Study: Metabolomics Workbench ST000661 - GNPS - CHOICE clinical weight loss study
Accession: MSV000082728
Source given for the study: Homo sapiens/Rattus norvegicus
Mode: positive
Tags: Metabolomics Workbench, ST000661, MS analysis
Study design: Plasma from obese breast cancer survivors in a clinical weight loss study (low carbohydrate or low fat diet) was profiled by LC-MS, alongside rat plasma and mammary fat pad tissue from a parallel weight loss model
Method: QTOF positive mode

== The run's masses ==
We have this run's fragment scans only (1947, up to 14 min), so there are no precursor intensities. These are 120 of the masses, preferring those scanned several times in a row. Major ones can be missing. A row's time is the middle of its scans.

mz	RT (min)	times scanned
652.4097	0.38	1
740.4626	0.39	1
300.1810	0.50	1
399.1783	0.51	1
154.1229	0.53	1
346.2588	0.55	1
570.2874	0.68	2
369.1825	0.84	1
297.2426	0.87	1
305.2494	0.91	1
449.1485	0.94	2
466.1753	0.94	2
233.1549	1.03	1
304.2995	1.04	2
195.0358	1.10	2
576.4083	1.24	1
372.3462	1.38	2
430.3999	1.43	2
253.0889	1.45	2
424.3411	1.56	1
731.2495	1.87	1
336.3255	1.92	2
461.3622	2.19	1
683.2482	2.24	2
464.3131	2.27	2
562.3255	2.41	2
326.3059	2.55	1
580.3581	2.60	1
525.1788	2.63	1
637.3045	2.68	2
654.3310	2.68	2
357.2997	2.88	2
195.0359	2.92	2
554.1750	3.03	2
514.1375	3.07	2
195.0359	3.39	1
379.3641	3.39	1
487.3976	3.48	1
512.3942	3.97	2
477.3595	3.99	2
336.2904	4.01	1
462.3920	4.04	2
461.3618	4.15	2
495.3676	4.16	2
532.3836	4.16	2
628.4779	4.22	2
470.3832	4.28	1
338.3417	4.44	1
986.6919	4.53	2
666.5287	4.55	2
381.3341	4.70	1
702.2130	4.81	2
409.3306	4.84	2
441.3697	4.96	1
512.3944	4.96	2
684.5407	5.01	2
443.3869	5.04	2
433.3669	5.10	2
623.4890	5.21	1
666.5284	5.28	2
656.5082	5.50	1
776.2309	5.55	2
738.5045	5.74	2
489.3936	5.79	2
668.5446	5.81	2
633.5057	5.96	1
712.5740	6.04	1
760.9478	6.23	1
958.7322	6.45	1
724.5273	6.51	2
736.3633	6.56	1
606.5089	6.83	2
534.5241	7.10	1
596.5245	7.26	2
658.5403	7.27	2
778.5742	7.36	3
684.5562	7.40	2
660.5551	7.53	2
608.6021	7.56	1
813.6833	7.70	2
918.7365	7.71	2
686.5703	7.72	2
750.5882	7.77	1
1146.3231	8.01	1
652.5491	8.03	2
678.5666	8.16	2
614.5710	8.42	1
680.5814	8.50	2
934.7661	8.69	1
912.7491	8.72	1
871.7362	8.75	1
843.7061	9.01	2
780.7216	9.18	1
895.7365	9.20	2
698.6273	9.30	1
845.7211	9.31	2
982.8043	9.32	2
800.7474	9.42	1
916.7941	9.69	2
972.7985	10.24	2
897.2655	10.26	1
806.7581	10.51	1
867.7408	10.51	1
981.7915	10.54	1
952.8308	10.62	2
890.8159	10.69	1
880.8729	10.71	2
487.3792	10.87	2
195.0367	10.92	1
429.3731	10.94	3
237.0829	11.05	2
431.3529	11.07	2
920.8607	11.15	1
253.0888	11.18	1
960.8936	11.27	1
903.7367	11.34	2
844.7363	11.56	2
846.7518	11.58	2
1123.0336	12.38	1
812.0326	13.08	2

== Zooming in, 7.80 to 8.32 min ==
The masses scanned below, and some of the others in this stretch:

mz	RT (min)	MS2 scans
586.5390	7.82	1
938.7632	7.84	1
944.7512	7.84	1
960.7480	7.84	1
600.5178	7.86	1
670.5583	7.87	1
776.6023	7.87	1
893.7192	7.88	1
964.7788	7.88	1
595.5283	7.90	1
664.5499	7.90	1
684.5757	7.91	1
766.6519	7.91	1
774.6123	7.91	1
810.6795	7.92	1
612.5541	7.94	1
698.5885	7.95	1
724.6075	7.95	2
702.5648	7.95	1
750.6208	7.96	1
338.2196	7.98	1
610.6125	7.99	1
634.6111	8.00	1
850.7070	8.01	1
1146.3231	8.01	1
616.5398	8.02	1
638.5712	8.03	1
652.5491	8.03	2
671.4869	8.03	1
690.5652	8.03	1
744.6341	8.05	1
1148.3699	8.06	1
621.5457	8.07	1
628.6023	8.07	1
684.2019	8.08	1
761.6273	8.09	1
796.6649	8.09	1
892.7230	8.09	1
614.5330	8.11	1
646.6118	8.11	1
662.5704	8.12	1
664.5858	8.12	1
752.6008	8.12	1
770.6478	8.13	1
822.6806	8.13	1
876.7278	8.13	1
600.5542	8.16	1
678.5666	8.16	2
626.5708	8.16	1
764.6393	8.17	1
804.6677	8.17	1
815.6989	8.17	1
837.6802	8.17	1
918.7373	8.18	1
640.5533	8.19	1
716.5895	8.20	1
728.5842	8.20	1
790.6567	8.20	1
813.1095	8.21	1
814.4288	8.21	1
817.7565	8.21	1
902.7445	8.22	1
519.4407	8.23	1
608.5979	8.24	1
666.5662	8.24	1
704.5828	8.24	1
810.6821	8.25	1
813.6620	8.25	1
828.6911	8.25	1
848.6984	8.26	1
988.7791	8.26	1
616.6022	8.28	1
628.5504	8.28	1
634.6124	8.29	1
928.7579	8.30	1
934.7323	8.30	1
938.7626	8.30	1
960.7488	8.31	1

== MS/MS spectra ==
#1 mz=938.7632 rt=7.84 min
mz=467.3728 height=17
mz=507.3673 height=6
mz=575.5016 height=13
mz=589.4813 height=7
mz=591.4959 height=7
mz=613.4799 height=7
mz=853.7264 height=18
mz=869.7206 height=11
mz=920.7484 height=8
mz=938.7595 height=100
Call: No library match. No formula scored well.

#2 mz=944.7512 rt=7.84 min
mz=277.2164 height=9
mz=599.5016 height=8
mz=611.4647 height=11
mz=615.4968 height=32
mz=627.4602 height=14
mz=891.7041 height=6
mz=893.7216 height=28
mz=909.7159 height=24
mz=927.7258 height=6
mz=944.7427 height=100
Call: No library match. No formula scored well. Neutral losses: NH3 to 927.7258, H2O + NH3 to 909.7159.

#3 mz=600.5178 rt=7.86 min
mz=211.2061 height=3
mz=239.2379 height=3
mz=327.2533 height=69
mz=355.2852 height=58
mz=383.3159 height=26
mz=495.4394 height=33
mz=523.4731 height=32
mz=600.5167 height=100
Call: triacylglycerol; TG 32:0; C35H66O6; [M+NH4]+.
Annotated peaks: 600.5167 precursor; 523.4731 C33H63O4+ (C2H7NO2 lost); 495.4394 C31H59O4+; 383.3159 C23H43O4+; 355.2852 C21H39O4+; 327.2533 C19H35O4+; 239.2379 C16H31O+; 211.2061 C14H27O+

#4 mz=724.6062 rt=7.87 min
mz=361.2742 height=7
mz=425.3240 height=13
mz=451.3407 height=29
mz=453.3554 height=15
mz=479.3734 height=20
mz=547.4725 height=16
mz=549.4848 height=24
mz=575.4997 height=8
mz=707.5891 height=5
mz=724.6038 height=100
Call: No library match. No formula scored well.

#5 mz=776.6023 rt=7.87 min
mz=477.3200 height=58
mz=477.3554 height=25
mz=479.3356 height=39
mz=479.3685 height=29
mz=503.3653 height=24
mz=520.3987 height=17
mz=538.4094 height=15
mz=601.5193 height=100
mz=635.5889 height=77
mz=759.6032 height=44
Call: Ion formula probably C46H82NO8+.
Annotated peaks: 759.6032 C46H81NO7+•; 601.5193 C39H69O4+; 538.4094 C31H56NO6+; 479.3356 C28H47O6+; 477.3200 C28H45O6+

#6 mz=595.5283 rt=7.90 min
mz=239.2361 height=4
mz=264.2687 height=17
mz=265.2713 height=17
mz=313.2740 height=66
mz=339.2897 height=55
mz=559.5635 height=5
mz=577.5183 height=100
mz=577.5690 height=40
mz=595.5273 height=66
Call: Likely formula C37H70O5 ([M+H]+, ion C37H71O5+). Likely class: Glycerolipids. This scan alone may not settle the call.
Annotated peaks: 595.5273 precursor; 577.5183 C37H69O4+ (H2O lost); 339.2897 C21H39O3+; 313.2740 C19H37O3+

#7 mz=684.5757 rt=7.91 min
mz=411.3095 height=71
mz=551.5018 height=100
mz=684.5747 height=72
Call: Ion formula probably C40H78NO7+.
Annotated peaks: 684.5747 precursor; 551.5018 C35H67O4+; 411.3095 C24H43O5+

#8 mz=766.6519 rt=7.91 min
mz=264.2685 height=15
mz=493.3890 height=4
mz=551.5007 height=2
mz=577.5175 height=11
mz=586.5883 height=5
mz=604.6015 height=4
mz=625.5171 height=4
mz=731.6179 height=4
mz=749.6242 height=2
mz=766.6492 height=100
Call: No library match. No formula scored well. Neutral losses: H2O + NH3 to 731.6179, C6H10O5 to 604.6015.

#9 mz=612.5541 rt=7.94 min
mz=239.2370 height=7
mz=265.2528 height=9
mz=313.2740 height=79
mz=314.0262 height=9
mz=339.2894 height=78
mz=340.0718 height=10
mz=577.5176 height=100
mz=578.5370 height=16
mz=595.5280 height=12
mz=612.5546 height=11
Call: Appears at about the same time as scan 6, and together they fit one molecule, C37H70O5, as [M+H]+ there and [M+NH4]+ here. Lipid: DG 16:0_18:1 (C37H70O5, [M+NH4]+).
Annotated peaks: 612.5546 precursor; 595.5280 C37H71O5+ (NH3 lost); 577.5176 C37H69O4+ (H2O + NH3 lost); 339.2894 C21H39O3+; 313.2740 C19H37O3+; 265.2528 C18H33O+; 239.2370 C16H31O+

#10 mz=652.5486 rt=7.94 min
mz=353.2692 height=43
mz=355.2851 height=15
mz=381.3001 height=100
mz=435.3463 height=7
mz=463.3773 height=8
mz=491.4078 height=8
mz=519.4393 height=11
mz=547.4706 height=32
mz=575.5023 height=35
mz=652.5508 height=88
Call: Ion formula probably C39H74NO6+.
Annotated peaks: 652.5508 precursor; 575.5023 C37H67O4+ (C2H7NO2 lost); 547.4706 C35H63O4+; 519.4393 C33H59O4+; 463.3773 C29H51O4+; 435.3463 C27H47O4+; 381.3001 C23H41O4+; 355.2851 C21H39O4+; 353.2692 C21H37O4+

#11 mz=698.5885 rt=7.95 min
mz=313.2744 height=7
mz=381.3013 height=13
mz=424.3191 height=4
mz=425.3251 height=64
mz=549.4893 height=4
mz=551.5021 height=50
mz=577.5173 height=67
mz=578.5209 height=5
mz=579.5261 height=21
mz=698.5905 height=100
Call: Ion formula probably C41H80NO7+. Likely class: Glycerolipids.
Annotated peaks: 698.5905 precursor; 551.5021 C35H67O4+; 549.4893 C35H65O4+; 425.3251 C25H45O5+; 381.3013 C23H41O4+; 313.2744 C19H37O3+

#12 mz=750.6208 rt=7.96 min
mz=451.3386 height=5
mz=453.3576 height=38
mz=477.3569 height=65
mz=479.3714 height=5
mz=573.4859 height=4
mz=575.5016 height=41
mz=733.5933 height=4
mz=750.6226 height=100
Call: Ion formula probably C45H84NO7+.
Annotated peaks: 750.6226 precursor; 477.3569 C29H49O5+; 453.3576 C27H49O5+

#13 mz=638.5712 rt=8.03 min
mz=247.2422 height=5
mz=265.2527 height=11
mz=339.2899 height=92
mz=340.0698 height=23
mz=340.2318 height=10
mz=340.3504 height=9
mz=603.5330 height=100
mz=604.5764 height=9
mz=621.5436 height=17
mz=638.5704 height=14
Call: The fragments point to diacylglycerol: DG 18:1_18:1, C39H72O5, [M+NH4]+.
Annotated peaks: 638.5704 precursor; 621.5436 C39H73O5+ (NH3 lost); 603.5330 C39H71O4+ (H2O + NH3 lost); 339.2899 C21H39O3+; 265.2527 C18H33O+; 247.2422 C18H31+

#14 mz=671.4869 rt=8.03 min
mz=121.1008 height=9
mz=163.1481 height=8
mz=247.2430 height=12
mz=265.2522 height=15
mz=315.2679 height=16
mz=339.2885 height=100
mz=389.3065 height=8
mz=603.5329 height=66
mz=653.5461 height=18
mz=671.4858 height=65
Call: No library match. No formula scored well. Fragments with one fitting formula: 163.1481 C12H19+, 121.1008 C9H13+.

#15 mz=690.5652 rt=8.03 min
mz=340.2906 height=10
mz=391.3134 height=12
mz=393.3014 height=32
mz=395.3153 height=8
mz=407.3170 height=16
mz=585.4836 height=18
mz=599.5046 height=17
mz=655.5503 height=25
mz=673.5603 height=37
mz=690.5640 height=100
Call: Ion formula probably C42H76NO6+. This scan alone may not settle the call.

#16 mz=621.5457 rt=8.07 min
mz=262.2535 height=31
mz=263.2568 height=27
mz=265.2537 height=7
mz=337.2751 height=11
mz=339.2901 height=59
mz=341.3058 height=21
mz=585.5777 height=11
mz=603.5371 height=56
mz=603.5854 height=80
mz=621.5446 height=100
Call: Elutes with scan 13, and the two masses fit one molecule, C39H72O5, as [M+NH4]+ there and [M+H]+ here. The ion is then C39H73O5+.

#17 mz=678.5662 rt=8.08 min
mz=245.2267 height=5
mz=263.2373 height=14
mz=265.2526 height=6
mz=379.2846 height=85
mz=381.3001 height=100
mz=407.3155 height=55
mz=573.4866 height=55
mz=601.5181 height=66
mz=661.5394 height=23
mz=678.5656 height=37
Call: Lipid: TG 38:3 (C41H72O6, [M+NH4]+).
Annotated peaks: 678.5656 precursor; 661.5394 C41H73O6+ (NH3 lost); 601.5181 C39H69O4+ (C2H7NO2 lost); 573.4866 C37H65O4+; 407.3155 C25H43O4+; 381.3001 C23H41O4+; 379.2846 C23H39O4+; 265.2526 C18H33O+; 263.2373 C18H31O+; 245.2267 C18H29+

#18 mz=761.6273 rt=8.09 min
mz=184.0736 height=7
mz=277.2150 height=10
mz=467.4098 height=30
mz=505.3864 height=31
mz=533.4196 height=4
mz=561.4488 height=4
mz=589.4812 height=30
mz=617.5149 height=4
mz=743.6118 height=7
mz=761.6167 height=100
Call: Ion formula probably C47H85O7+. This ion alone may not settle the call.
Annotated peaks: 617.5149 C39H69O5+; 589.4812 C37H65O5+; 533.4196 C33H57O5+; 467.4098 C29H55O4+

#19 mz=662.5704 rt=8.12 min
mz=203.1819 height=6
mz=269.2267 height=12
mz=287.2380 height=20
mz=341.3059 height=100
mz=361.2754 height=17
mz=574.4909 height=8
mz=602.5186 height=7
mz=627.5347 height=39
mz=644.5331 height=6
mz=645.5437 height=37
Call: DG 18:0_20:4, C41H72O5, [M+NH4]+; diacylglycerol by its class-specific fragments.
Annotated peaks: 645.5437 C41H73O5+ (NH3 lost); 627.5347 C41H71O4+ (H2O + NH3 lost); 602.5186 C38H68NO4+ (C3H8O lost); 361.2754 C23H37O3+; 341.3059 C21H41O3+; 287.2380 C20H31O+; 269.2267 C20H29+

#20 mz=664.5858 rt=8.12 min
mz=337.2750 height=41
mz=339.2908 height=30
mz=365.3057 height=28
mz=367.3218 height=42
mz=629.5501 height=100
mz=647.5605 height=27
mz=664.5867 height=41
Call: Lipid: DG 38:3 (C41H74O5, [M+NH4]+).
Annotated peaks: 664.5867 precursor; 647.5605 C41H75O5+ (NH3 lost); 629.5501 C41H73O4+ (H2O + NH3 lost); 367.3218 C23H43O3+; 365.3057 C23H41O3+; 339.2908 C21H39O3+; 337.2750 C21H37O3+

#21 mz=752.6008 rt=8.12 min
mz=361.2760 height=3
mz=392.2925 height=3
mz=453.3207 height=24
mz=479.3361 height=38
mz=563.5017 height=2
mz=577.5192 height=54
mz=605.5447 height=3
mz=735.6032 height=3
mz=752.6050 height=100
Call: Ion formula probably C44H82NO8+.
Annotated peaks: 752.6050 precursor; 577.5192 C37H69O4+; 479.3361 C28H47O6+; 453.3207 C26H45O6+; 361.2760 C23H37O3+

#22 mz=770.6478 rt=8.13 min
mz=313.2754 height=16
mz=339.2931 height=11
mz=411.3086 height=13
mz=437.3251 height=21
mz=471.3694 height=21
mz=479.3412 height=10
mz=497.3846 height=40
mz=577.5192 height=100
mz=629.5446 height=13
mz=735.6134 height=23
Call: Ion formula probably C45H88NO8+.
Annotated peaks: 735.6134 C45H83O7+ (H2O + NH3 lost); 577.5192 C37H69O4+; 497.3846 C29H53O6+; 471.3694 C27H51O6+; 339.2931 C24H37N+•; 313.2754 C19H37O3+

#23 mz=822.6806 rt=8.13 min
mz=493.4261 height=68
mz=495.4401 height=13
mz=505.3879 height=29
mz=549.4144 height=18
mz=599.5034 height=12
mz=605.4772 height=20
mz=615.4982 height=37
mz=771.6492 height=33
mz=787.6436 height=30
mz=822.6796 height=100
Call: Ion formula probably C49H92NO8+.
Annotated peaks: 822.6796 precursor; 787.6436 C49H87O7+ (H2O + NH3 lost); 605.4772 C37H65O6+; 549.4144 C33H57O6+; 505.3879 C31H53O5+; 495.4401 C31H59O4+; 493.4261 C31H57O4+

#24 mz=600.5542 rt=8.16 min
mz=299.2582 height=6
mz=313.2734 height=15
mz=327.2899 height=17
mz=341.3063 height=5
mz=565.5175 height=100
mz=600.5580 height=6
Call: Ion formula probably C36H74NO5+.
Annotated peaks: 600.5580 precursor; 565.5175 C36H69O4+ (H2O + NH3 lost); 341.3063 C21H41O3+; 327.2899 C20H39O3+; 313.2734 C19H37O3+; 299.2582 C18H35O3+

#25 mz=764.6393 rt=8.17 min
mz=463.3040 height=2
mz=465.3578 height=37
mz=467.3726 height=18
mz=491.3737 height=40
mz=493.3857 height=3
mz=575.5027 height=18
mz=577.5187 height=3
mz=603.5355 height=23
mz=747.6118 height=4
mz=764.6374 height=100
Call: Ion formula probably C46H86NO7+.
Annotated peaks: 764.6374 precursor; 747.6118 C46H83O7+ (NH3 lost); 603.5355 C39H71O4+; 577.5187 C37H69O4+; 575.5027 C37H67O4+; 491.3737 C30H51O5+; 467.3726 C28H51O5+; 465.3578 C28H49O5+

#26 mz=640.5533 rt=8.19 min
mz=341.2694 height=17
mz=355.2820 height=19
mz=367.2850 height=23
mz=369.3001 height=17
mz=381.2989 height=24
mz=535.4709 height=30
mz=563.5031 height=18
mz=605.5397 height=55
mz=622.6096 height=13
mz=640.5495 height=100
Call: Ion formula probably C38H74NO6+.
Annotated peaks: 640.5495 precursor; 605.5397 C38H71NO4+•; 563.5031 C36H67O4+ (C2H7NO2 lost); 535.4709 C34H63O4+; 381.2989 C23H41O4+; 369.3001 C22H41O4+; 367.2850 C22H39O4+; 341.2694 C20H37O4+

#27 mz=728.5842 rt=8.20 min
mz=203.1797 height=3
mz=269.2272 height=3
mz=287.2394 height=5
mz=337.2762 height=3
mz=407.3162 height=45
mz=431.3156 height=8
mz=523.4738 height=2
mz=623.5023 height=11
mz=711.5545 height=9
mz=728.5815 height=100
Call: Likely formula C45H74O6 ([M+NH4]+, ion C45H78NO6+).
Annotated peaks: 728.5815 precursor; 711.5545 C45H75O6+ (NH3 lost); 623.5023 C41H67O4+; 523.4738 C33H63O4+; 431.3156 C27H43O4+; 407.3162 C25H43O4+; 337.2762 C21H37O3+; 287.2394 C20H31O+; 269.2272 C20H29+; 203.1797 C15H23+

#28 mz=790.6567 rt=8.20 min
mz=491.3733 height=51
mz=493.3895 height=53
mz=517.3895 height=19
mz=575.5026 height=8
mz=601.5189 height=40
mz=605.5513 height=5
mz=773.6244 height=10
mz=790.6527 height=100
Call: Ion formula probably C48H88NO7+.
Annotated peaks: 790.6527 precursor; 605.5513 C39H73O4+; 601.5189 C39H69O4+; 575.5026 C37H67O4+; 517.3895 C32H53O5+; 493.3895 C30H53O5+; 491.3733 C30H51O5+

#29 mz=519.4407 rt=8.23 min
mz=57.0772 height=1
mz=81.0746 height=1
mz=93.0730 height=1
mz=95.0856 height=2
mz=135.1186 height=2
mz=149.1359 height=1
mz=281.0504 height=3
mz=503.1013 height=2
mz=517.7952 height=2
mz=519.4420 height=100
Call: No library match. No formula scored well. Fragments with one fitting formula: 95.0856 C7H11+.

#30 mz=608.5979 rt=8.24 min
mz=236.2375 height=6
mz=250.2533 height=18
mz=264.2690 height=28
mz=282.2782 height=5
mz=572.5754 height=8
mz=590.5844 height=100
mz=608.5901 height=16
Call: Ion formula probably C39H78NO3+. This scan alone may not settle the call.

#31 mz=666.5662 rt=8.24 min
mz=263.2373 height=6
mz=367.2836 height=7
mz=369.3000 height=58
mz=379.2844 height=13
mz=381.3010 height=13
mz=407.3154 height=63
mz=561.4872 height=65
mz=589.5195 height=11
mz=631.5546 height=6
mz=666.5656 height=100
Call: Likely formula C40H72O6 ([M+NH4]+, ion C40H76NO6+).
Annotated peaks: 666.5656 precursor; 589.5195 C38H69O4+ (C2H7NO2 lost); 561.4872 C36H65O4+; 407.3154 C25H43O4+; 381.3010 C23H41O4+; 379.2844 C23H39O4+; 369.3000 C22H41O4+; 367.2836 C22H39O4+; 263.2373 C18H31O+

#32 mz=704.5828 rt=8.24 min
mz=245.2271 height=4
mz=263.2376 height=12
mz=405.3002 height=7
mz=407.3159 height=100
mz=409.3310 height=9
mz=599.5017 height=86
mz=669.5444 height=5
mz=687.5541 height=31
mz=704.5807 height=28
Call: Likely formula C43H74O6 ([M+NH4]+, ion C43H78NO6+). Likely class: Glycerolipids.
Annotated peaks: 704.5807 precursor; 687.5541 C43H75O6+ (NH3 lost); 669.5444 C43H73O5+ (H2O + NH3 lost); 599.5017 C39H67O4+; 409.3310 C25H45O4+; 407.3159 C25H43O4+; 405.3002 C25H41O4+; 263.2376 C18H31O+; 245.2271 C18H29+

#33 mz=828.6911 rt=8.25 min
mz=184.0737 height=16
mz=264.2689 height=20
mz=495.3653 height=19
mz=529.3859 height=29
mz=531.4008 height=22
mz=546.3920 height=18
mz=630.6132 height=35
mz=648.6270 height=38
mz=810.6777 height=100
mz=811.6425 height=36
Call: Ion formula C48H94NO9+; adduct and structure open.

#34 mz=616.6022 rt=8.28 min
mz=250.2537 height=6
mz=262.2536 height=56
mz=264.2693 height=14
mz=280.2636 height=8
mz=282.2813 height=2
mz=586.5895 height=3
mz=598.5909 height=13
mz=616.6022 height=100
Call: Ion formula C41H78NO2+; adduct and structure open.
Annotated peaks: 616.6022 precursor; 598.5909 C41H76NO+ (H2O lost); 282.2813 C18H36NO+; 280.2636 C18H34NO+; 264.2693 C18H34N+; 262.2536 C18H32N+; 250.2537 C17H32N+

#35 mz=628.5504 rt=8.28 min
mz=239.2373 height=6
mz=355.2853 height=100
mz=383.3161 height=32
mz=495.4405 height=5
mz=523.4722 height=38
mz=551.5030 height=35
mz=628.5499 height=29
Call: [M+NH4]+ of TG 34:0, C37H70O6 (rule-based lipid annotation).
Annotated peaks: 628.5499 precursor; 551.5030 C35H67O4+ (C2H7NO2 lost); 523.4722 C33H63O4+; 495.4405 C31H59O4+; 383.3161 C23H43O4+; 355.2853 C21H39O4+; 239.2373 C16H31O+

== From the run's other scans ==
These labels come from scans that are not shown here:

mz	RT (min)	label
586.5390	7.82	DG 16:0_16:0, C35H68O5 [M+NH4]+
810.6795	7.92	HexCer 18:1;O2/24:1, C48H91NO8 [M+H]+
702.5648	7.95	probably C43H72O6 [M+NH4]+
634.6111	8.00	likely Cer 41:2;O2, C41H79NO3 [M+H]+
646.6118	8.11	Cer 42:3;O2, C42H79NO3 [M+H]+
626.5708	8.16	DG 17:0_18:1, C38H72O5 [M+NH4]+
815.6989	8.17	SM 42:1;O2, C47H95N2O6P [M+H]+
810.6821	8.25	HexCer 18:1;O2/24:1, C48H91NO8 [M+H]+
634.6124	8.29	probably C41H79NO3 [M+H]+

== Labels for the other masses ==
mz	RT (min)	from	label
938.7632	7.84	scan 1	unknown
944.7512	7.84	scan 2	unknown
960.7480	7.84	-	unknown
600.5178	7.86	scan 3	TG 32:0, C35H66O6 [M+NH4]+
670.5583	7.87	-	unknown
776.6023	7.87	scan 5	tentatively C46H82NO8+
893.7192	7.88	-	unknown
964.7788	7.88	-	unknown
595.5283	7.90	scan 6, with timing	probably [M+H]+ of the molecule that gives 612.5541 (DG 16:0_18:1)
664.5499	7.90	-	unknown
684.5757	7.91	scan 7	tentatively C40H78NO7+
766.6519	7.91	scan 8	unknown
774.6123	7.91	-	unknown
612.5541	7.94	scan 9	DG 16:0_18:1, C37H70O5 [M+NH4]+
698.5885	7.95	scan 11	tentatively C41H80NO7+
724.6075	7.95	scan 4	unknown
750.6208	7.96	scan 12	tentatively C45H84NO7+
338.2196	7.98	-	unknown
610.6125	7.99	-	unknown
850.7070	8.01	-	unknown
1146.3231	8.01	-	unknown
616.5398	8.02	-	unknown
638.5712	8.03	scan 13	DG 18:1_18:1, C39H72O5 [M+NH4]+
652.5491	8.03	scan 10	tentatively C39H74NO6+
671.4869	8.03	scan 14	unknown
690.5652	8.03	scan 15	tentatively C42H76NO6+
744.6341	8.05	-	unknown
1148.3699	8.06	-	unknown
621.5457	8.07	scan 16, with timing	probably [M+H]+ of the molecule that gives 638.5712 (DG 18:1_18:1)
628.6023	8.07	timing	probably [M+H-H2O]+ of the molecule that gives 646.6118 (Cer 42:3;O2)
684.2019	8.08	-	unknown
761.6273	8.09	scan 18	tentatively C47H85O7+
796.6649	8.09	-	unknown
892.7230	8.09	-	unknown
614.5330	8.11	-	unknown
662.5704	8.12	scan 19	DG 18:0_20:4, C41H72O5 [M+NH4]+
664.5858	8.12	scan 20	DG 38:3, C41H74O5 [M+NH4]+
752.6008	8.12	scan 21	tentatively C44H82NO8+
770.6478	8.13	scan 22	tentatively C45H88NO8+
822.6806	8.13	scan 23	tentatively C49H92NO8+
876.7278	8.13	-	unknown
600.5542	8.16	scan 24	tentatively C36H74NO5+
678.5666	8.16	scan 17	TG 38:3, C41H72O6 [M+NH4]+
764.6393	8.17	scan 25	tentatively C46H86NO7+
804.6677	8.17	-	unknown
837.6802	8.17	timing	probably [M+Na]+ of the molecule that gives 815.6989 (SM 42:1;O2)
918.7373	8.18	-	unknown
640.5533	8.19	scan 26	tentatively C38H74NO6+
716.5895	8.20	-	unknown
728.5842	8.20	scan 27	probably C45H74O6 [M+NH4]+
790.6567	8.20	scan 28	tentatively C48H88NO7+
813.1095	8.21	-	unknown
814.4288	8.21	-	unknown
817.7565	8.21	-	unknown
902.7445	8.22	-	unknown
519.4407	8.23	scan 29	unknown
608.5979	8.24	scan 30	tentatively C39H78NO3+
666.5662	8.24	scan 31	probably C40H72O6 [M+NH4]+
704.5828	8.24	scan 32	probably C43H74O6 [M+NH4]+
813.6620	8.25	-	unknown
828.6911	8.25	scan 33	probably C48H94NO9+
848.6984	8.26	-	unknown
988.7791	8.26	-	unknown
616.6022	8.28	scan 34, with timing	probably [M+H-H2O]+ of the molecule that gives 634.6124 (C41H79NO3)
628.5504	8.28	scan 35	TG 34:0, C37H70O6 [M+NH4]+
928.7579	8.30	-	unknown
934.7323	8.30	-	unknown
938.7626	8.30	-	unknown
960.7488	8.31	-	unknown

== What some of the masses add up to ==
- At 7.94 min, 2 masses probably come from one molecule, DG 16:0_18:1 (C37H70O5): 612.5541 [M+NH4]+ and 595.5283 [M+H]+.
- At 8.03 min, 2 masses probably come from one molecule, DG 18:1_18:1 (C39H72O5): 638.5712 [M+NH4]+ and 621.5457 [M+H]+.
- At 8.11 min, 2 masses probably come from one molecule, Cer 42:3;O2 (C42H79NO3): 646.6118 [M+H]+ and 628.6023 [M+H-H2O]+.
- At 8.17 min, 2 masses probably come from one molecule, SM 42:1;O2 (C47H95N2O6P): 815.6989 [M+H]+ and 837.6802 [M+Na]+.
- At 8.29 min, 2 masses probably come from one molecule, C41H79NO3: 634.6124 [M+H]+ and 616.6022 [M+H-H2O]+.